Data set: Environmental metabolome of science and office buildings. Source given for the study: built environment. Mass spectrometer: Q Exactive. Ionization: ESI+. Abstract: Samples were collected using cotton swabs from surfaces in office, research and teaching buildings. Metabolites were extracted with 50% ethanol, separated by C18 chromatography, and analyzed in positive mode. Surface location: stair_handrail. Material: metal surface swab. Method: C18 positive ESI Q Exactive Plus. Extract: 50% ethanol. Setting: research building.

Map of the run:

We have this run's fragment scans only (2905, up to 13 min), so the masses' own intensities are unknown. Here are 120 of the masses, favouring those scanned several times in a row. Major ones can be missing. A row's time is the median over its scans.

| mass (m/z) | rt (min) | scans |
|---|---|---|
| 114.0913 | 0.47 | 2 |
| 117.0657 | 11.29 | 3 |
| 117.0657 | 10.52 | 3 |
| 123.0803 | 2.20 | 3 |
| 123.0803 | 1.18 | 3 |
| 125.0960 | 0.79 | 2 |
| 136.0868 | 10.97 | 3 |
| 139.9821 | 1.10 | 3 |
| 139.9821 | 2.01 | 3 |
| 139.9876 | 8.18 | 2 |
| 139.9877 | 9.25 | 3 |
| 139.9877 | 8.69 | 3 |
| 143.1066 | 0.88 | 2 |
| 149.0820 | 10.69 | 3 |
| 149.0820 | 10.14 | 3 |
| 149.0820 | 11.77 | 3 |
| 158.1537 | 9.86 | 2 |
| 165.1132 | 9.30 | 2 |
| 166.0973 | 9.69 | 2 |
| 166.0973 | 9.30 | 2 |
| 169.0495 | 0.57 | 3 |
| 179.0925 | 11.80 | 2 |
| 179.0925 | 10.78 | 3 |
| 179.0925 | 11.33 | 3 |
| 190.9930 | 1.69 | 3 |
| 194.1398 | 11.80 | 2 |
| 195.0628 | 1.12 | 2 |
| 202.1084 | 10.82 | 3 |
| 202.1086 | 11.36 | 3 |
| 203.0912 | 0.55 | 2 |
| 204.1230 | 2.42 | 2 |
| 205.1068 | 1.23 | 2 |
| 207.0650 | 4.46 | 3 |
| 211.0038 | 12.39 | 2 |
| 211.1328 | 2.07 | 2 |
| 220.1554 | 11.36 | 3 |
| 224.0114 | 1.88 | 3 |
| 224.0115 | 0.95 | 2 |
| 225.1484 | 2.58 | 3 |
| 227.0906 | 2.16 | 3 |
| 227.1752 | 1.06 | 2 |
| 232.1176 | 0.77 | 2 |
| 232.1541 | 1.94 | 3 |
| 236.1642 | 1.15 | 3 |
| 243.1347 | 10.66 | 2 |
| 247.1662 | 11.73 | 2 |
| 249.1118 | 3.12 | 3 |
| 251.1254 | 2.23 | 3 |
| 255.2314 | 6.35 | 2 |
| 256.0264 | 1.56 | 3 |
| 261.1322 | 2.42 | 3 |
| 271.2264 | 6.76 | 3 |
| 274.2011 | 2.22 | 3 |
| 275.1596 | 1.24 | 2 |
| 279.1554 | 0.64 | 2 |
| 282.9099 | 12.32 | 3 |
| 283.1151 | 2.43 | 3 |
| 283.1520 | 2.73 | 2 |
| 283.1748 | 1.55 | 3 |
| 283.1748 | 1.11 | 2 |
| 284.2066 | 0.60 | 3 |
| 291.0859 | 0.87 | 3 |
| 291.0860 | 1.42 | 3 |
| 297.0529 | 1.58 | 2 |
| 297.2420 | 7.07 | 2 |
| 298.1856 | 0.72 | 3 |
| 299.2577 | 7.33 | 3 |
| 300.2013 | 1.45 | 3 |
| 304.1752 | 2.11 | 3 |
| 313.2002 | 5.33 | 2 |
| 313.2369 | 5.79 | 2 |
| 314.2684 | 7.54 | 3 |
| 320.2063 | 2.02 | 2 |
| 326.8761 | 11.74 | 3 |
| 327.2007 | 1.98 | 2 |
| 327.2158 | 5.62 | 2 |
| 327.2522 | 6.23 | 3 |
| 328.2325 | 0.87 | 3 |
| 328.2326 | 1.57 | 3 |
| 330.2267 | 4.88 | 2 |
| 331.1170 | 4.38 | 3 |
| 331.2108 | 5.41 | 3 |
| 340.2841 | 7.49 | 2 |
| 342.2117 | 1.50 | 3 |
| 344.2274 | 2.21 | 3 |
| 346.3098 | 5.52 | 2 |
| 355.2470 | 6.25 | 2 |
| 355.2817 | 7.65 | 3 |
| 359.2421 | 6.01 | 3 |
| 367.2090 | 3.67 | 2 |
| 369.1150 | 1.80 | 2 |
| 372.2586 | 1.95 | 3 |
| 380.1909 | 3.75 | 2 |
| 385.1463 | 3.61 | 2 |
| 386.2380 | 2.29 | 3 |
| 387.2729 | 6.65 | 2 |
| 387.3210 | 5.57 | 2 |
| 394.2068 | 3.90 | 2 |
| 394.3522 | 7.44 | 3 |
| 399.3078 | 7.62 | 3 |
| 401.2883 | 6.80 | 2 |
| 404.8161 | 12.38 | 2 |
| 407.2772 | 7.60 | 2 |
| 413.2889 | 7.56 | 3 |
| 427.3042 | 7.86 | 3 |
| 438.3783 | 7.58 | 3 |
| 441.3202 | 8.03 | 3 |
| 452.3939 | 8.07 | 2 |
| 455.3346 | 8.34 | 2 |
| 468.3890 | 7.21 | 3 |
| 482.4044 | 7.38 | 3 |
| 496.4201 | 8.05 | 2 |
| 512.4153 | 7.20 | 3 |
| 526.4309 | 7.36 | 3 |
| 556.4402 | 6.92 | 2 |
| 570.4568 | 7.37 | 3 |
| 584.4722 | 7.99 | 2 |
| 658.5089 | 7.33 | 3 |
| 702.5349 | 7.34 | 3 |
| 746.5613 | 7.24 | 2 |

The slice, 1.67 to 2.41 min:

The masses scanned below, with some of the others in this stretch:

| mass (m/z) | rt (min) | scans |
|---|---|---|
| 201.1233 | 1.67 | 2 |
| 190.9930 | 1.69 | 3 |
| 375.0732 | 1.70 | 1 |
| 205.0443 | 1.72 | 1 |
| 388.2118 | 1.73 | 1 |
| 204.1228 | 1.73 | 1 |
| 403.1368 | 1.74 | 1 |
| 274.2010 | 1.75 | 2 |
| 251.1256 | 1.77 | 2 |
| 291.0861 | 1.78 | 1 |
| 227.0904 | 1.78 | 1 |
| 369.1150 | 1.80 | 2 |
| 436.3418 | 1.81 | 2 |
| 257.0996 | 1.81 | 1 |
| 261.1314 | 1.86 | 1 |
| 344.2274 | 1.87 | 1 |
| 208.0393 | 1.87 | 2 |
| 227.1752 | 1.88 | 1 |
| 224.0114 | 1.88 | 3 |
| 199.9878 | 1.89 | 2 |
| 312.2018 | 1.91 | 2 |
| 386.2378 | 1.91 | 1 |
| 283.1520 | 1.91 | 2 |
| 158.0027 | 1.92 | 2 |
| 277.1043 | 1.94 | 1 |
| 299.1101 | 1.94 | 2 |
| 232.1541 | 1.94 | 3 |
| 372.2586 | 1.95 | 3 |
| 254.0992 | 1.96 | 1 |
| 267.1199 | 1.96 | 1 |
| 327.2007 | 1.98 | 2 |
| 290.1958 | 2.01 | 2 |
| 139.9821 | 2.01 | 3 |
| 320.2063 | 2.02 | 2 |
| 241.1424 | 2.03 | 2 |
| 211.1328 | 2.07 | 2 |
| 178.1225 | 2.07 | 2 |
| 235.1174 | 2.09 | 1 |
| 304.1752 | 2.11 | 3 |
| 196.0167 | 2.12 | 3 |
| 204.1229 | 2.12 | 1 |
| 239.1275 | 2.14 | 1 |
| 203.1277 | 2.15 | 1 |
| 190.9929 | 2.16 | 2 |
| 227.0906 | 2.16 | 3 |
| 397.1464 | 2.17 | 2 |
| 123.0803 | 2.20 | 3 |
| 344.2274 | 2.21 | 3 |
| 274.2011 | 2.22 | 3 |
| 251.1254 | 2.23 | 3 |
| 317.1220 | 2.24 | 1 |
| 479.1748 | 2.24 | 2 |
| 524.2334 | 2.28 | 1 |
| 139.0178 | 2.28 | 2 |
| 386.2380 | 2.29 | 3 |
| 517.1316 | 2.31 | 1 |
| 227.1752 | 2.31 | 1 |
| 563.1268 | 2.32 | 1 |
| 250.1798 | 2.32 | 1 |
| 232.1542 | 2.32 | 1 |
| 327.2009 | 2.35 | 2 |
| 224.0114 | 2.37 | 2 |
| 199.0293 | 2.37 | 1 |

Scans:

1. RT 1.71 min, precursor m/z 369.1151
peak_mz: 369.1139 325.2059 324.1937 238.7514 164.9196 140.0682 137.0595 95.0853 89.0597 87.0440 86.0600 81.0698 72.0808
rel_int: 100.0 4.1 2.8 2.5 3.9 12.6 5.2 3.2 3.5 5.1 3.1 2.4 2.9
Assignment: Best ion formula, uncertain: C15H22NaO9+. A better scan would help confirm this.

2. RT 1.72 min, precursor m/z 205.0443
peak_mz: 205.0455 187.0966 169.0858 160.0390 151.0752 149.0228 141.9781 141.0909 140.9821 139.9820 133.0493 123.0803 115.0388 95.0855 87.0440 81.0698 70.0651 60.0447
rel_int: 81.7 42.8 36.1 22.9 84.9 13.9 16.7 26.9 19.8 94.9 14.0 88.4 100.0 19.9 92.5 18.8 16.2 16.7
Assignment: Fragments with one fitting formula: 133.0493 C5H9O4+, 60.0447 C2H6NO+.

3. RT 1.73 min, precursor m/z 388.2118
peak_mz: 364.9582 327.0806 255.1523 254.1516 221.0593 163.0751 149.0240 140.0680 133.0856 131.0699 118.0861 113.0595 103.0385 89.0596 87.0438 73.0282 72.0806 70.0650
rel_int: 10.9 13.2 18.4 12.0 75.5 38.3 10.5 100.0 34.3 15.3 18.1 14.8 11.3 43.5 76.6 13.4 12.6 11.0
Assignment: Best ion formula, uncertain: C22H30NO5+. A better scan would help confirm this. Confidence 0.77.
Annotated peaks: 70.0650 C4H8N+ | 72.0806 C4H10N+ | 73.0282 C3H5O2+ | 87.0438 C4H7O2+ | 103.0385 C4H7O3+ | 113.0595 C6H9O2+ | 118.0861 C5H12NO2+ | 131.0699 C6H11O3+ | 149.0240 C8H5O3+ | 163.0751 C10H11O2+ | 254.1516 C14H22O4+•
Possible structures for C22H29NO5 [M+H]+ (probability): 18% COc1cc(COCC(O)CN2CCc3ccccc3C2)cc(OC)c1OC | 4% CCOC(=O)c1cc(C(C)(C)C)oc1CNC(=O)c1c(C)oc2c1CCCC2 | 78% something else

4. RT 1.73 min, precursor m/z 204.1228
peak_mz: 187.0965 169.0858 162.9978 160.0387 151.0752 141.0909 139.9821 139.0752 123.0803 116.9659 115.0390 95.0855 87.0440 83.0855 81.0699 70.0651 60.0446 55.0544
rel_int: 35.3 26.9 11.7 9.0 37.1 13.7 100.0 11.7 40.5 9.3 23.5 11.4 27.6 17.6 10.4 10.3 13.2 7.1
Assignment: Likely formula C9H14O4 ([M+NH4]+, ion C9H18NO4+). Confidence 0.79.
Annotated peaks: 55.0544 C4H7+ | 81.0699 C6H9+ | 83.0855 C6H11+ | 87.0440 C4H7O2+ | 95.0855 C7H11+ | 115.0390 C5H7O3+ loss of C4H11NO | 123.0803 C8H11O+ | 139.0752 C8H11O2+ | 141.0909 C8H13O2+ loss of CH5NO2 | 151.0752 C9H11O2+ loss of 2 H2O + NH3 | 169.0858 C9H13O3+ loss of H2O + NH3 | 187.0965 C9H15O4+ loss of NH3

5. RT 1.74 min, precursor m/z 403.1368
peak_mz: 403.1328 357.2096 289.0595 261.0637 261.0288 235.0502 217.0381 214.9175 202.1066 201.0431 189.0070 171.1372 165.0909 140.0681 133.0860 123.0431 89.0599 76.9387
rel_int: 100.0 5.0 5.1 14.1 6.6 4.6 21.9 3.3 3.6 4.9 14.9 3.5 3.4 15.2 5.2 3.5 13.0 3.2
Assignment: Fragments with one fitting formula: 165.0909 C10H13O2+, 133.0860 C6H13O3+, 89.0599 C4H9O2+.

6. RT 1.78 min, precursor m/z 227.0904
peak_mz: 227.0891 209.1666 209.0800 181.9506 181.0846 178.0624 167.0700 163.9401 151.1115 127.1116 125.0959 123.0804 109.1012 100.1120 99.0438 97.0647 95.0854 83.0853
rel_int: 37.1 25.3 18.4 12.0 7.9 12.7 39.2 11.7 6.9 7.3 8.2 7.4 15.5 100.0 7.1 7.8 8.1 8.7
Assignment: Likely formula C11H14O5 ([M+H]+, ion C11H15O5+).

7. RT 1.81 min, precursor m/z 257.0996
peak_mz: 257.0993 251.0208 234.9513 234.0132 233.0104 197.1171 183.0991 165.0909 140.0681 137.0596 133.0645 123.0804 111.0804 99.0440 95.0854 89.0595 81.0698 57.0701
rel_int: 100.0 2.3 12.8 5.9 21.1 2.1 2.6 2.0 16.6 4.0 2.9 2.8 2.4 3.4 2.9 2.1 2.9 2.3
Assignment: Best ion formula, uncertain: C10H18NaO6+. This ion alone may not settle the call.

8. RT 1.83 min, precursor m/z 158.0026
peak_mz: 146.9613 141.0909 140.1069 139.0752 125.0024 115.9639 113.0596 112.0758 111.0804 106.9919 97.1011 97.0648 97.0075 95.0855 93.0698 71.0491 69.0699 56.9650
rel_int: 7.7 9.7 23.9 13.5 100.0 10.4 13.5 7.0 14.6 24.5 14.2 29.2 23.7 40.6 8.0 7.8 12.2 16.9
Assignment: Not annotated.

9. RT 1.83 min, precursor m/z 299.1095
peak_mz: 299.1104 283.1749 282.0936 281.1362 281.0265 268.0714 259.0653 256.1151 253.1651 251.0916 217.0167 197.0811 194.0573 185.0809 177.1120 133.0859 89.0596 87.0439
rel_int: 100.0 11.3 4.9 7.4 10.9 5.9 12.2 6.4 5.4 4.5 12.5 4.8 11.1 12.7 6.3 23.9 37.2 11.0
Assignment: Best ion formula, uncertain: C12H20NaO7+. The call may need more than this one scan. Confidence 0.53.
Annotated peaks: 87.0439 C4H7O2+ | 89.0596 C4H9O2+ | 133.0859 C6H13O3+ | 177.1120 C8H17O4+ | 185.0809 C9H13O4+ | 194.0573 C10H10O4+• | 197.0811 C10H13O4+ | 299.1104 precursor
Possible structures for C12H20O7 [M+Na]+ (probability): 36% Triethyl citrate, CCOC(=O)CC(O)(CC(=O)OCC)C(=O)OCC | 64% something else

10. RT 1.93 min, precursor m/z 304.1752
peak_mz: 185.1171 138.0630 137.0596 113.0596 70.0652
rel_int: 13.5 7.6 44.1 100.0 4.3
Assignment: [M+NH4]+ of C14H22O6, probably C=C(C)C(=O)OCCOCCOCCOC(=O)C(=C)C. Confidence 0.76. Class: Carboxylic acids and derivatives.
Annotated peaks: 113.0596 C6H9O2+ (*CCOC(=O)C(=C)C) | 137.0596 C8H9O2+ | 185.1171 C10H17O3+
Possible structures for C14H22O6 [M+NH4]+ (probability): 76% C=C(C)C(=O)OCCOCCOCCOC(=O)C(=C)C | 24% something else

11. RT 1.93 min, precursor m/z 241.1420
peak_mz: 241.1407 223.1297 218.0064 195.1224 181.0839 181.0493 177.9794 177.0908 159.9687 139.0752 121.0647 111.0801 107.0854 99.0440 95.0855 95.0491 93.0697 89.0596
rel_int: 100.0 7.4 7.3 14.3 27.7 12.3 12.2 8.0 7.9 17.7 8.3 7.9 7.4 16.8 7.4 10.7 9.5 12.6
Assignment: Losses from the precursor: C6H10O4 to 95.0855. Fragments with one fitting formula: 139.0752 C8H11O2+, 121.0647 C8H9O+, 111.0801 C7H11O+, 107.0854 C8H11+, 99.0440 C5H7O2+, 95.0855 C7H11+, 95.0491 C6H7O+, 93.0697 C7H9+, 89.0596 C4H9O2+.

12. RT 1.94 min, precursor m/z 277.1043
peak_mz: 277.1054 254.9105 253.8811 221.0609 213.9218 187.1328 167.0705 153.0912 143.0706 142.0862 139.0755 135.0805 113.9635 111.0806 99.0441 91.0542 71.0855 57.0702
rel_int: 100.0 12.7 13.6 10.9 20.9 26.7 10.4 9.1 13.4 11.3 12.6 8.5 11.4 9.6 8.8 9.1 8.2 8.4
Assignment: Best ion formula, uncertain: C13H18NaO5+. A better scan would help confirm this.

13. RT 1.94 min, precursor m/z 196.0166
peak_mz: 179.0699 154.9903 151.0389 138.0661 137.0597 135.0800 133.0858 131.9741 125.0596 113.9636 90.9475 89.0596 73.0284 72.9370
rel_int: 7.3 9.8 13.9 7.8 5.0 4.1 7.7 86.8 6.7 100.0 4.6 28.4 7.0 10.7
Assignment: Reads as iron adduct ion (FeC6H10N3O+). Confidence 0.52.

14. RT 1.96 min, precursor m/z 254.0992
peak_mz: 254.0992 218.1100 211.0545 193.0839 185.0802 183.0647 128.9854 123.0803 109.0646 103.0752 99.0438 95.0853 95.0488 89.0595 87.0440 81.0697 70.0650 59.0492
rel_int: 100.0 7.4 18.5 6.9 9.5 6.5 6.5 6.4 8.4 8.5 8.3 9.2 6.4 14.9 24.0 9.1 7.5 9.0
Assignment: [M+Na]+ of C10H17NO5, probably Suberyl glycine, O=C(O)CCCCCCC(=O)NCC(=O)O. Confidence 0.73. Class: Carboxylic acids and derivatives. This ion alone may not settle the call.
Annotated peaks: 59.0492 C3H7O+ | 70.0650 C4H8N+ | 81.0697 C6H9+ | 87.0440 C4H7O2+ (*CCCC(=O)O) | 89.0595 C4H9O2+ (*CCCC(=O)O) | 95.0488 C6H7O+ | 95.0853 C7H11+ | 99.0438 C5H7O2+ | 103.0752 C5H11O2+ (*CCCCC(=O)O) | 109.0646 C7H9O+ | 123.0803 C8H11O+ | 183.0647 C9H11O4+ | 185.0802 C9H13O4+ loss of CH4NNaO | 193.0839 C9H14NaO3+ loss of CH3NO2 | 254.0992 precursor

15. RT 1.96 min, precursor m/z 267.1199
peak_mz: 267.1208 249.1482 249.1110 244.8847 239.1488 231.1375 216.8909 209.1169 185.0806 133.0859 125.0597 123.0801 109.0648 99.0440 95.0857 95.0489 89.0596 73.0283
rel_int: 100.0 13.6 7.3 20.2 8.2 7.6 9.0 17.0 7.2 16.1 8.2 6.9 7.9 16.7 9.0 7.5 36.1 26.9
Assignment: Likely formula C12H20O5 ([M+Na]+, ion C12H20NaO5+). A better scan would help confirm this. Confidence 0.81.
Annotated peaks: 73.0283 C3H5O2+ | 89.0596 C4H9O2+ | 95.0489 C6H7O+ | 95.0857 C7H11+ | 99.0440 C5H7O2+ | 109.0648 C7H9O+ | 123.0801 C8H11O+ | 125.0597 C7H9O2+ | 133.0859 C6H13O3+ | 185.0806 C9H13O4+ loss of C3H7NaO | 209.1169 C12H17O3+ | 267.1208 precursor

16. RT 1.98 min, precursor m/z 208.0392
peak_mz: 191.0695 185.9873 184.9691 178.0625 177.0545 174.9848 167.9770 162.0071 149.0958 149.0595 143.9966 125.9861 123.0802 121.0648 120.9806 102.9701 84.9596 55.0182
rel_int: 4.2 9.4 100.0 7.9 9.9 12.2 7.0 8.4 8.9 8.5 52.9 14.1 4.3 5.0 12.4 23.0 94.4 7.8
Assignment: Fragments with one fitting formula: 55.0182 C3H3O+.

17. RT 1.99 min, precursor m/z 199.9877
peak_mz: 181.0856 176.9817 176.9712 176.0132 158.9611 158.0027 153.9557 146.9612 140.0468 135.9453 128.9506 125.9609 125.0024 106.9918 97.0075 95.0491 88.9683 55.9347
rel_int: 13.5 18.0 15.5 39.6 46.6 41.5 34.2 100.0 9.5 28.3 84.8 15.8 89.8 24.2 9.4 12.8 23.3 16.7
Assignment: Reads as iron adduct ion (FeC5H8N2O3+). Confidence 0.95.

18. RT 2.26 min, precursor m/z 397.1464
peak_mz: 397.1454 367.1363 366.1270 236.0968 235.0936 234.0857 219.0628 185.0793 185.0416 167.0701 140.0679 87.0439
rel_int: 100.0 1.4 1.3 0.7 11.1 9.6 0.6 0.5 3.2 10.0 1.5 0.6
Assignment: [M+Na]+ of C17H26O9; a weak lead is Dihydrosyringin, COc1cc(CCCO)cc(OC)c1OC1OC(CO)C(O)C(O)C1O or something close to it. Confidence 0.51.
Annotated peaks: 87.0439 C4H7O2+ | 167.0701 C9H11O3+ | 185.0416 C6H10NaO5+ | 219.0628 C10H12NaO4+ | 234.0857 C11H15NaO4+• | 235.0936 C11H16NaO4+ | 366.1270 C16H23NaO8+• | 367.1363 C16H24NaO8+ loss of CH2O | 397.1454 precursor
Possible structures for C17H26O9 [M+Na]+ (probability): 41% Dihydrosyringin, COc1cc(CCCO)cc(OC)c1OC1OC(CO)C(O)C(O)C1O | 59% something else

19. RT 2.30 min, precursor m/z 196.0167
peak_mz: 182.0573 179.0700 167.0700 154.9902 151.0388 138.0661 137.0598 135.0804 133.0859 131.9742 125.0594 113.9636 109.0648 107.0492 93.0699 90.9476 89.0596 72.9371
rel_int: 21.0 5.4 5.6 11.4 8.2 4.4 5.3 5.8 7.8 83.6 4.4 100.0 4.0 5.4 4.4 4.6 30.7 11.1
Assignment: Reads as iron adduct ion (FeC6H10N3O+). Confidence 0.52.

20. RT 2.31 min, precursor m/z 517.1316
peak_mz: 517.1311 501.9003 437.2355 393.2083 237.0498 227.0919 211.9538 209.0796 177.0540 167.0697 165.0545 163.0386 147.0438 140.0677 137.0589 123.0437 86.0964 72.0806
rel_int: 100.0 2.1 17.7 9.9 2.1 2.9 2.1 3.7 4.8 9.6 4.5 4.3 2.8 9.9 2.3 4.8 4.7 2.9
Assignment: Fragments with one fitting formula: 123.0437 C7H7O2+, 86.0964 C5H12N+, 72.0806 C4H10N+.

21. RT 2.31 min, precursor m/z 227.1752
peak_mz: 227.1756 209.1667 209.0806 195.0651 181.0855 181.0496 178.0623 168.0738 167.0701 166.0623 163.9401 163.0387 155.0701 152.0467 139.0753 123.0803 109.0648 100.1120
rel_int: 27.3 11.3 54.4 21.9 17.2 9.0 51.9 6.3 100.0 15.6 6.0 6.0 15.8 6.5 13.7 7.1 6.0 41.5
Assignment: Ion formula C12H23N2O2+; adduct and structure open. A better scan would help confirm this. Much of the strong signal is not assigned to this ion.

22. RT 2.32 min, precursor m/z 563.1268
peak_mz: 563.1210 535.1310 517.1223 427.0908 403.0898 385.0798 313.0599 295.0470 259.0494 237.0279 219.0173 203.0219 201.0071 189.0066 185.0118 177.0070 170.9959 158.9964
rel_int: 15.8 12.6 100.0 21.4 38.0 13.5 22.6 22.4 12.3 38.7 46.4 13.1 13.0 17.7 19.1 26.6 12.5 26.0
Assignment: Losses from the precursor: CO to 535.1310, CH2O2 to 517.1223.

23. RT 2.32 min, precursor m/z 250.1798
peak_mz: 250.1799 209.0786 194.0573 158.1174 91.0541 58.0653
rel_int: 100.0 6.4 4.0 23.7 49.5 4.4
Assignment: Likely formula C15H24NO2 ([M]+, ion C15H24NO2+). Confidence 0.87. Class: Benzene and substituted derivatives.
Annotated peaks: 58.0653 C3H8N+ | 91.0541 C7H7+ | 158.1174 C8H16NO2+ loss of C7H8 | 250.1799 precursor
Possible structures for C15H24NO2 [M]+ (probability): 23% C[N+](C)(CCCCCC(=O)O)Cc1ccccc1 (in silico) | 77% something else

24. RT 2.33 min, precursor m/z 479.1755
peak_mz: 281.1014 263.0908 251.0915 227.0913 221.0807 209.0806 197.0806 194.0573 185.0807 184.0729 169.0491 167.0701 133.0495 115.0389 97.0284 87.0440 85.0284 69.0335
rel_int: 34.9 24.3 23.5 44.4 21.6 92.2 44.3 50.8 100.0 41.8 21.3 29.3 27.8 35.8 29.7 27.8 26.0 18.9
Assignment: Level 3: C20H30O13 | [M+H]+ | Kelampayoside A or isomer | O(c1cc(OC)c(OC)c(OC)c1)C1OC(COC2OCC(O)(CO)C2O)C(O)C(O)C1O Could also be 2-[(3,4,5-trihydroxyoxan-2-yl)oxymethyl]-6-(3,4,5-trimethoxyphenoxy)oxane-3,4,5-triol (COc1cc(OC2OC(COC3OCC(O)C(O)C3O)C(O)C(O)C2O)cc(OC)c1OC). Belongs to Organic oxygen compounds / Organooxygen compounds.
Annotated peaks: 85.0284 C4H5O2+ | 87.0440 C4H7O2+ | 97.0284 C5H5O2+ | 115.0389 C5H7O3+ | 133.0495 C5H9O4+ | 167.0701 C9H11O3+ | 185.0807 C9H13O4+ | 194.0573 C10H10O4+• | 197.0806 C10H13O4+ | 209.0806 C11H13O4+ | 221.0807 C12H13O4+ | 227.0913 C11H15O5+ | 251.0915 C13H15O5+ | 263.0908 C14H15O5+ | 281.1014 C14H17O6+

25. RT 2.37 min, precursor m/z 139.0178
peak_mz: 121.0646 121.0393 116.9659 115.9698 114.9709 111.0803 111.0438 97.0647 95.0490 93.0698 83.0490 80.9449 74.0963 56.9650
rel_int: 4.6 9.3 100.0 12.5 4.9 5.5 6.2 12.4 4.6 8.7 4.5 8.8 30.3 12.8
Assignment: Unassigned.

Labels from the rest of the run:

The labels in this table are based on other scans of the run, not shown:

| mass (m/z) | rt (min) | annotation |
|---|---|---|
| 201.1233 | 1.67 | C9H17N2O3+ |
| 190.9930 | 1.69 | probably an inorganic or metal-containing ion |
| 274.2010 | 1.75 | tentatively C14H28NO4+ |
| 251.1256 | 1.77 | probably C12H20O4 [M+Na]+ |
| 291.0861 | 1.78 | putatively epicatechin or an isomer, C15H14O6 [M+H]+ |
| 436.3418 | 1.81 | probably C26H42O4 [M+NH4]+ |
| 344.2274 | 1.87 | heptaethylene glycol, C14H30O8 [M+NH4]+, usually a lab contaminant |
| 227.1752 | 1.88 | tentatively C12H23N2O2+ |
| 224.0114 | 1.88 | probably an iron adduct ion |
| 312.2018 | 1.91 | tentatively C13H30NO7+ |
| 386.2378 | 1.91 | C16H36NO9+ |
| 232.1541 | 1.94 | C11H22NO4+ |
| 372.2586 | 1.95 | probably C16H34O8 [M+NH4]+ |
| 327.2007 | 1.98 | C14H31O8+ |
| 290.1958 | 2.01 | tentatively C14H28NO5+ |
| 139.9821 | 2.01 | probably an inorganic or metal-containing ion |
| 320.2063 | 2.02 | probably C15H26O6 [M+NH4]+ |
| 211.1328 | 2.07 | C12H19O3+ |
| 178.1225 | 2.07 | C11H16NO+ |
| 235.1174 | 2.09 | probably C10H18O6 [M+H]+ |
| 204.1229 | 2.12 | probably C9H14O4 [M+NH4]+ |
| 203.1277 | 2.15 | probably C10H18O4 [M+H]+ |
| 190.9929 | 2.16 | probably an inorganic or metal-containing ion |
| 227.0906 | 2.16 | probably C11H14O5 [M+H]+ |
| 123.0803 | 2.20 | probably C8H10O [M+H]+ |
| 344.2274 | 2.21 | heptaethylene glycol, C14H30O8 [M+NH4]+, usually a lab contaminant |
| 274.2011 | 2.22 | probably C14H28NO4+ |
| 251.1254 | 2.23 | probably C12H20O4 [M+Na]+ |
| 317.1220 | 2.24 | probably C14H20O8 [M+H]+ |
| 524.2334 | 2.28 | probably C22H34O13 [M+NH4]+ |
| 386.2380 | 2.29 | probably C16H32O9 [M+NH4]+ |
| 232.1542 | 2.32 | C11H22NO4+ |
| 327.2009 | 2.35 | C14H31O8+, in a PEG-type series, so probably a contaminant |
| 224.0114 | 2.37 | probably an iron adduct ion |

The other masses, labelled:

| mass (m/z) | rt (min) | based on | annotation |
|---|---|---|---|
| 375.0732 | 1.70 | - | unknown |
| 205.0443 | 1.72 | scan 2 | unknown |
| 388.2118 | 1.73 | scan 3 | tentatively C22H30NO5+ |
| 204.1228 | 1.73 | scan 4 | probably C9H14O4 [M+NH4]+ |
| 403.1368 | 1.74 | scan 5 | unknown |
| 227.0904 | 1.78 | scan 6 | probably C11H14O5 [M+H]+ |
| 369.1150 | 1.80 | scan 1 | tentatively C15H22NaO9+ |
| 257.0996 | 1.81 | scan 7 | tentatively C10H18NaO6+ |
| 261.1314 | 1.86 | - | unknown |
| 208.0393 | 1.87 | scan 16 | unknown |
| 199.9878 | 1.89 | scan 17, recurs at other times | probably an iron adduct ion (perhaps background, or a peak's tail) |
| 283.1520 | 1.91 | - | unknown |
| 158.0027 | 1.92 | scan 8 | unknown |
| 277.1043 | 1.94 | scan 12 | tentatively C13H18NaO5+ |
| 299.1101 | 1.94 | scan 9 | tentatively C12H20NaO7+ |
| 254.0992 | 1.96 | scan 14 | likely Suberyl glycine, C10H17NO5 [M+Na]+ |
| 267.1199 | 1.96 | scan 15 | probably C12H20O5 [M+Na]+ |
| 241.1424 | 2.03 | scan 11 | unknown |
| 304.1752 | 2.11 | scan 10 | likely C=C(C)C(=O)OCCOCCOCCOC(=O)C(=C)C, C14H22O6 [M+NH4]+, usually a lab contaminant |
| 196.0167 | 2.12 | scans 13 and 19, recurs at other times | probably an iron adduct ion (perhaps background, or a peak's tail) |
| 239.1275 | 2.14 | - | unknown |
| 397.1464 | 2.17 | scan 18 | tentatively Dihydrosyringin or an isomer, C17H26O9 [M+Na]+ |
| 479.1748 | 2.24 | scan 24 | tentatively Kelampayoside A or an isomer, C20H30O13 [M+H]+ |
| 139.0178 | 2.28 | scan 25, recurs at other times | unknown (perhaps background, or a peak's tail) |
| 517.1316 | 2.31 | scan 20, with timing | probably [M+K]+ of the molecule that gives 479.1748 (tentatively Kelampayoside A or an isomer) |
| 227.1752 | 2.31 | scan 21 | probably C12H23N2O2+ (the spectrum may be mixed) |
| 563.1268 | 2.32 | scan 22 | unknown |
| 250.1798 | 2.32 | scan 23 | probably C15H24NO2 [M]+ |
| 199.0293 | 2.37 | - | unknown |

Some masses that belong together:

- At 2.24 min, 2 masses probably come from one molecule, tentatively Kelampayoside A or an isomer (C20H30O13): 479.1748 [M+H]+ and 517.1316 [M+K]+.